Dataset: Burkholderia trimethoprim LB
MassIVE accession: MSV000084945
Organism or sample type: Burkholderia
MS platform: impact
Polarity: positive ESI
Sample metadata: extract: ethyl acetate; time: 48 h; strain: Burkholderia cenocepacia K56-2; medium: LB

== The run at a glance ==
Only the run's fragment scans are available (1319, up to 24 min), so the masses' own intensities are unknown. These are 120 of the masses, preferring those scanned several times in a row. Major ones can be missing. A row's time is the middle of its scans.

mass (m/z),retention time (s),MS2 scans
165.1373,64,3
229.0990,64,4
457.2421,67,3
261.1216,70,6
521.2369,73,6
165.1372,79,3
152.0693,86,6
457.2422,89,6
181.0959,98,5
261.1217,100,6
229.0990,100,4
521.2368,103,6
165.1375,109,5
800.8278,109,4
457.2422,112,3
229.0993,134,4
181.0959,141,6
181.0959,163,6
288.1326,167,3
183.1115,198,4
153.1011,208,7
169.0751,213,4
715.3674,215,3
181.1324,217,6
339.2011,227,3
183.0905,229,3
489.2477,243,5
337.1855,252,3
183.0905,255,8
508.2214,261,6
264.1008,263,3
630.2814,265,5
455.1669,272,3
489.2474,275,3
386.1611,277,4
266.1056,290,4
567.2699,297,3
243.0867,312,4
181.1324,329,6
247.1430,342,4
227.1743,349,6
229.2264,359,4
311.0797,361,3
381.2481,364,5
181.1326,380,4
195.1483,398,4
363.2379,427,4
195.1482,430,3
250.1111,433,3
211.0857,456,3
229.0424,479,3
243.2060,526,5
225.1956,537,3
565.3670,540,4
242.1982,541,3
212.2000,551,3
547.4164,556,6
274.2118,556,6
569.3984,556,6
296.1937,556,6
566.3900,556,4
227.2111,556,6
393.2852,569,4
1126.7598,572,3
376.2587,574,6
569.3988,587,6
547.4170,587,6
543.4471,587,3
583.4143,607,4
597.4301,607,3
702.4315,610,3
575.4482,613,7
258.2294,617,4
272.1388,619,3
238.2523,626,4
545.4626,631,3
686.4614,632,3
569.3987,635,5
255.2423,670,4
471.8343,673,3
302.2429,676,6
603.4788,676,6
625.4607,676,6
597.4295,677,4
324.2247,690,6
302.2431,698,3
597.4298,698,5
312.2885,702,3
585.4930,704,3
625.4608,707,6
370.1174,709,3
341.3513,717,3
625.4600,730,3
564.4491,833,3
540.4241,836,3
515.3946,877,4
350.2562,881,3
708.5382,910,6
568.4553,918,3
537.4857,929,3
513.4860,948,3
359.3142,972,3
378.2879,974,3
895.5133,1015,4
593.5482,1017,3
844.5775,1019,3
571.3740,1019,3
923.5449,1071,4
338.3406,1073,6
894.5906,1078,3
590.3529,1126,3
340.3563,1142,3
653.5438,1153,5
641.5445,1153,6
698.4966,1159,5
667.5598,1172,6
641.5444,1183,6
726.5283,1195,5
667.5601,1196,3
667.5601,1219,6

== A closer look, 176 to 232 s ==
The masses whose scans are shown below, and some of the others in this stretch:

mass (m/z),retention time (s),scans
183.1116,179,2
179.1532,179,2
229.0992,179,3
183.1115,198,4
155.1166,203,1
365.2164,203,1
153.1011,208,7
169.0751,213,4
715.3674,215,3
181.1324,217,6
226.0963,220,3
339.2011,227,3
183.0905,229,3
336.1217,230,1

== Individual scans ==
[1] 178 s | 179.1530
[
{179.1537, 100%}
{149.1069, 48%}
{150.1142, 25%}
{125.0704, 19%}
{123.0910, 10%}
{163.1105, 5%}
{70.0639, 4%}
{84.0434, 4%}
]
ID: Ion C11H19N2+, likely [M+H]+ of C11H18N2; structure open. Confidence 0.86.
Fragment ions: 70.0639 = C4H8N+; 123.0910 = C7H11N2+; 149.1069 = C9H13N2+; 150.1142 = C9H14N2+•; 179.1537 = precursor
Possible structures for C11H18N2 [M+H]+ (probability): 0.45 2-butan-2-yl-3,5,6-trimethylpyrazine, CCC(C)c1nc(C)c(C)nc1C; 0.10 CCC(C)c1cnc(C(C)C)cn1; 0.04 CCCc1nc(C)c(CC)nc1C (in silico); 0.41 other

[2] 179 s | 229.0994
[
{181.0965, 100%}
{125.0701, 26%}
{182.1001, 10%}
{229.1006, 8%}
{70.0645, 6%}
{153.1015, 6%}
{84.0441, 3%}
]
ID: Tentatively cyclo(methionylpropyl), CSCCC1NC(=O)C2CCCN2C1=O or a related isomer (C10H16N2O2S, [M+H]+). Confidence 0.60.
Fragment ions: 70.0645 = C4H8N+; 125.0701 = C6H9N2O+; 153.1015 = C8H13N2O+; 181.0965 = C9H13N2O2+; 229.1006 = precursor

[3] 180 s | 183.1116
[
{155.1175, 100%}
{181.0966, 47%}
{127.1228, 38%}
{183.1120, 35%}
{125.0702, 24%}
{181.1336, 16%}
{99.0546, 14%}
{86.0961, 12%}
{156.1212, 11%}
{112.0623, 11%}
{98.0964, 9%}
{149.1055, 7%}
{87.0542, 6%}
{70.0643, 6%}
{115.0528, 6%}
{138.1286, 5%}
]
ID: Ion C9H15N2O2+, likely [M+H]+ of C9H14N2O2; structure open. Confidence 0.90.
Fragment ions: 70.0643 = C4H8N+; 86.0961 = C5H12N+; 87.0542 = C3H7N2O+; 98.0964 = C6H12N+; 99.0546 = C4H7N2O+; 125.0702 = C6H9N2O+; 127.1228 = C7H15N2+; 155.1175 = C8H15N2O+; 183.1120 = precursor

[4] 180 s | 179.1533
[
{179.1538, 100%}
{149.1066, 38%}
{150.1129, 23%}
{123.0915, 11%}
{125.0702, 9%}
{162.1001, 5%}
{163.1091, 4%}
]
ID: Ion formula probably C11H19N2+. The call may need more than this one scan. Confidence 0.84.
Fragment ions: 123.0915 = C7H11N2+; 149.1066 = C9H13N2+; 179.1538 = precursor
Possible structures for C11H18N2 [M+H]+ (probability): 0.33 2-butan-2-yl-3,5,6-trimethylpyrazine, CCC(C)c1nc(C)c(C)nc1C; 0.07 CCC(C)c1cnc(C(C)C)cn1; 0.03 CCCc1nc(C)c(CC)nc1C (in silico); 0.57 other

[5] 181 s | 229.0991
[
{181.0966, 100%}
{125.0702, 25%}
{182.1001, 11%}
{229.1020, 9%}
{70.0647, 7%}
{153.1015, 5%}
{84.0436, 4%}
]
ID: Tentatively cyclo(methionylpropyl), CSCCC1NC(=O)C2CCCN2C1=O or a related isomer (C10H16N2O2S, [M+H]+). Confidence 0.60.
Fragment ions: 70.0647 = C4H8N+; 125.0702 = C6H9N2O+; 153.1015 = C8H13N2O+; 181.0966 = C9H13N2O2+; 229.1020 = precursor

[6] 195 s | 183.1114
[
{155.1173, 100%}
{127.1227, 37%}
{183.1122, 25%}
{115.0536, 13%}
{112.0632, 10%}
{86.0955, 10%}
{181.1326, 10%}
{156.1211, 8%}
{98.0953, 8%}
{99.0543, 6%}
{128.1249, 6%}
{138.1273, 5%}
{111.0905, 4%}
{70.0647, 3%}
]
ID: Ion C9H15N2O2+, likely [M+H]+ of C9H14N2O2; structure open. Confidence 0.78.
Fragment ions: 86.0955 = C5H12N+; 98.0953 = C6H12N+; 99.0543 = C4H7N2O+; 111.0905 = C6H11N2+; 127.1227 = C7H15N2+; 155.1173 = C8H15N2O+; 183.1122 = precursor
Possible structures for C9H14N2O2 [M+H]+ (probability): 0.25 Cyclo(dehydroala-Leu), C=C1NC(=O)C(CC(C)C)NC1=O; 0.04 Brevibactin B, CC=C1NC(=O)C(C(C)C)NC1=O; 0.71 other

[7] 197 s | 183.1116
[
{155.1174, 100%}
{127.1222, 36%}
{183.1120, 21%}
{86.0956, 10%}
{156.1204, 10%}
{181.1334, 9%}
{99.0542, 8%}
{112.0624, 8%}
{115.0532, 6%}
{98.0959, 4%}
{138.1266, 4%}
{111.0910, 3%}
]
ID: Ion C9H15N2O2+, likely [M+H]+ of C9H14N2O2; structure open. Confidence 0.78.
Fragment ions: 86.0956 = C5H12N+; 99.0542 = C4H7N2O+; 127.1222 = C7H15N2+; 155.1174 = C8H15N2O+; 183.1120 = precursor
Possible structures for C9H14N2O2 [M+H]+ (probability): 0.25 Cyclo(dehydroala-Leu), C=C1NC(=O)C(CC(C)C)NC1=O; 0.04 Brevibactin B, CC=C1NC(=O)C(C(C)C)NC1=O; 0.71 other

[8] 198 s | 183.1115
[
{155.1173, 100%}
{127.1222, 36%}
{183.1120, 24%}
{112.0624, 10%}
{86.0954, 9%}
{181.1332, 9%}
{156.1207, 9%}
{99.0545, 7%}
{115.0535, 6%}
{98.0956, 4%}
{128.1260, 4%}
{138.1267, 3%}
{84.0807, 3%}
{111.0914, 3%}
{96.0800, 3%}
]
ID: Ion C9H15N2O2+, likely [M+H]+ of C9H14N2O2; structure open. Confidence 0.83.
Fragment ions: 86.0954 = C5H12N+; 98.0956 = C6H12N+; 99.0545 = C4H7N2O+; 127.1222 = C7H15N2+; 155.1173 = C8H15N2O+; 183.1120 = precursor

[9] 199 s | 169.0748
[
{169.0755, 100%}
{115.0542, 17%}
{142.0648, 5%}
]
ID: Tentatively Norharman, c1ccc2c(c1)[nH]c1cnccc12 (C11H8N2, [M+H]+). Confidence 0.54. Class: Indoles and derivatives.
Fragment ions: 115.0542 = C9H7+; 142.0648 = C10H8N+; 169.0755 = precursor
Possible structures for C11H8N2 [M+H]+ (probability): 0.54 Norharman, c1ccc2c(c1)[nH]c1cnccc12; 0.04 5-Carboline, c1ccc2c(c1)[nH]c1ccncc12; 0.42 other

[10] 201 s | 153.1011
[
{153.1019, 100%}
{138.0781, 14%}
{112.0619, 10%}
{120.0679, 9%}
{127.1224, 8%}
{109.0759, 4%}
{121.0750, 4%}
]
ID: Ion C8H13N2O+, likely [M+H]+ of C8H12N2O; structure open. Confidence 0.74.
Fragment ions: 109.0759 = C6H9N2+; 120.0679 = C7H8N2+•; 121.0750 = C7H9N2+; 138.0781 = C7H10N2O+•; 153.1019 = precursor

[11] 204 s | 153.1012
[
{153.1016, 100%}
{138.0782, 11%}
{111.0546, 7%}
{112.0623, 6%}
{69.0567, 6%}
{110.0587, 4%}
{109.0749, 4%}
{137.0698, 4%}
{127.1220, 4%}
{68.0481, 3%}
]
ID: Tentatively 2-isopropyl-3-methoxypyrazine, COc1nccnc1C(C)C (C8H12N2O, [M+H]+). Confidence 0.51.
Fragment ions: 109.0749 = C6H9N2+; 110.0587 = C6H8NO+; 111.0546 = C5H7N2O+; 137.0698 = C7H9N2O+; 138.0782 = C7H10N2O+•; 153.1016 = precursor
Possible structures for C8H12N2O [M+H]+ (probability): 0.51 2-isopropyl-3-methoxypyrazine, COc1nccnc1C(C)C; 0.04 2-isopropyl-6-methoxypyrazine, COc1cncc(C(C)C)n1; 0.04 2-Isopropyl-5-methoxypyrazine, COc1cnc(C(C)C)cn1; 0.41 other

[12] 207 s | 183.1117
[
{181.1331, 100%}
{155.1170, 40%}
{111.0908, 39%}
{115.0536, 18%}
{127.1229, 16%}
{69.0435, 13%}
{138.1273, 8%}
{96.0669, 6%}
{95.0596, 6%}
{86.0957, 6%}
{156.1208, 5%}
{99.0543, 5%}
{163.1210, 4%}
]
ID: Ion C9H15N2O2+, likely [M+H]+ of C9H14N2O2; structure open.

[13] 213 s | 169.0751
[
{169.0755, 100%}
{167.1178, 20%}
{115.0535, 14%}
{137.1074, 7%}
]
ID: Ion formula probably C11H9N2+.

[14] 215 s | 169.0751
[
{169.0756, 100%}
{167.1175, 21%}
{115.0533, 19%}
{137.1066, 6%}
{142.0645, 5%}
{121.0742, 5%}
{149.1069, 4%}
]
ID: The ion is C11H9N2+.

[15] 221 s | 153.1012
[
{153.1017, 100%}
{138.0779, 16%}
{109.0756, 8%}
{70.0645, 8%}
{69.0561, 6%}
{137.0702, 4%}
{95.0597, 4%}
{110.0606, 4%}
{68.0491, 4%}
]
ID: Ion C8H13N2O+, likely [M+H]+ of C8H12N2O; structure open. Confidence 0.88.
Fragment ions: 68.0491 = C4H6N+; 70.0645 = C4H8N+; 95.0597 = C5H7N2+; 109.0756 = C6H9N2+; 137.0702 = C7H9N2O+; 138.0779 = C7H10N2O+•; 153.1017 = precursor

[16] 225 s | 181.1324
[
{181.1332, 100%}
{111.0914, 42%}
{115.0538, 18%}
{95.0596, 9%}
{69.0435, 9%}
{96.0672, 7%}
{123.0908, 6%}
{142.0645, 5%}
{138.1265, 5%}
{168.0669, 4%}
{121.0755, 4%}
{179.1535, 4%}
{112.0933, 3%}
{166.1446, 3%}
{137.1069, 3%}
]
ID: Ion C10H17N2O+, likely [M+H]+ of C10H16N2O; structure open. Confidence 0.90.
Fragment ions: 69.0435 = C3H5N2+; 95.0596 = C5H7N2+; 111.0914 = C6H11N2+; 121.0755 = C7H9N2+; 123.0908 = C7H11N2+; 137.1069 = C8H13N2+; 138.1265 = C9H16N+; 181.1332 = precursor
Possible structures for C10H16N2O [M+H]+ (probability): 0.12 2-(2-propan-2-ylimidazol-1-yl)cyclobutan-1-ol, CC(C)c1nccn1C1CCC1O; 0.88 other

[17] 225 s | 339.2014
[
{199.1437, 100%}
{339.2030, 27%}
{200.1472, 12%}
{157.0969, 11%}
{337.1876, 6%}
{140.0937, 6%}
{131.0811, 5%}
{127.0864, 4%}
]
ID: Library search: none. Formula candidates: C16H27N4O4+, score 0.33. Low-mass fragments fit 157.0969 C7H13N2O2+.

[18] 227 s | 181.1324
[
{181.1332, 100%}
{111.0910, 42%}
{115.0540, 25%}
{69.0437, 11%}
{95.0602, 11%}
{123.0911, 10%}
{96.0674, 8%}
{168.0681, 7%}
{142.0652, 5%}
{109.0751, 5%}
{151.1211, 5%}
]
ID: Ion C10H17N2O+, likely [M+H]+ of C10H16N2O; structure open. Confidence 0.89.
Fragment ions: 69.0437 = C3H5N2+; 95.0602 = C5H7N2+; 109.0751 = C6H9N2+; 111.0910 = C6H11N2+; 123.0911 = C7H11N2+; 181.1332 = precursor
Possible structures for C10H16N2O [M+H]+ (probability): 0.12 2-(2-propan-2-ylimidazol-1-yl)cyclobutan-1-ol, CC(C)c1nccn1C1CCC1O; 0.88 other

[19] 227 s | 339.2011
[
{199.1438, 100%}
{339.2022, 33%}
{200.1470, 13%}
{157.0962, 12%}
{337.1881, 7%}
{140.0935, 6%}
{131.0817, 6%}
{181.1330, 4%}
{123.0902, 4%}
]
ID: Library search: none. Formula candidates: C16H27N4O4+, score 0.23. Low-mass fragments fit 157.0962 C7H13N2O2+.

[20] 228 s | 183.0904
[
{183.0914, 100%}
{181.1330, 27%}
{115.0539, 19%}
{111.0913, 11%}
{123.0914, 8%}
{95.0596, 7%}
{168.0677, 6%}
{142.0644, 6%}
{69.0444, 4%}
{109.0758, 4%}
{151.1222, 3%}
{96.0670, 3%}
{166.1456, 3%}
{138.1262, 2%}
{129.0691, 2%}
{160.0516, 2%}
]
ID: [M+H]+ of C12H10N2, probably Harman, Cc1nccc2c1[nH]c1ccccc12.

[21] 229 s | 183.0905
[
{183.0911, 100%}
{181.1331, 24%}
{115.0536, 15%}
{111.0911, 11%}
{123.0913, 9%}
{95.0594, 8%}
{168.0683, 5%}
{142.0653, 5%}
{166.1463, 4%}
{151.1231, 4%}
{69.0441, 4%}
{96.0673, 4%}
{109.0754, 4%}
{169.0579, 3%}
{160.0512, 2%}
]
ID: [M+H]+ of C12H10N2, probably Harman, Cc1nccc2c1[nH]c1ccccc12.

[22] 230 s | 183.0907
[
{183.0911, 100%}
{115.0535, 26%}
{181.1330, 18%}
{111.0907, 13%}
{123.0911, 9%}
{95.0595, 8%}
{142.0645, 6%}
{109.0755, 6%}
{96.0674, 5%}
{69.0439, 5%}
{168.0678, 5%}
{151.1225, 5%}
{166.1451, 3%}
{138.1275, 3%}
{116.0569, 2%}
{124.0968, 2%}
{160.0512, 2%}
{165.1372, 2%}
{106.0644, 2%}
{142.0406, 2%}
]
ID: [M+H]+ of C12H10N2, probably Harman, Cc1nccc2c1[nH]c1ccccc12.

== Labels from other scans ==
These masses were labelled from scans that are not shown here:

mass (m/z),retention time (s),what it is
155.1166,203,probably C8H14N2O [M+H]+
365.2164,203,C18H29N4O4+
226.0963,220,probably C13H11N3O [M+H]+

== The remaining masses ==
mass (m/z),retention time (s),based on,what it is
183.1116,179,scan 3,probably C9H14N2O2 [M+H]+
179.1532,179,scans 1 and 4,probably C11H18N2 [M+H]+
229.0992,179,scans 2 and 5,"tentatively cyclo(methionylpropyl) or an isomer, C10H16N2O2S [M+H]+"
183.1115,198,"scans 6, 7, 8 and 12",probably C9H14N2O2 [M+H]+
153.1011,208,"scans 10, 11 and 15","tentatively 2-isopropyl-3-methoxypyrazine, C8H12N2O [M+H]+"
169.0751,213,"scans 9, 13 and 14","tentatively Norharman, C11H8N2 [M+H]+"
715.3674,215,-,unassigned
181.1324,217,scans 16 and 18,probably C10H16N2O [M+H]+
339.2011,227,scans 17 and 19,unassigned
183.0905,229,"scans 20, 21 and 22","likely Harman, C12H10N2 [M+H]+"
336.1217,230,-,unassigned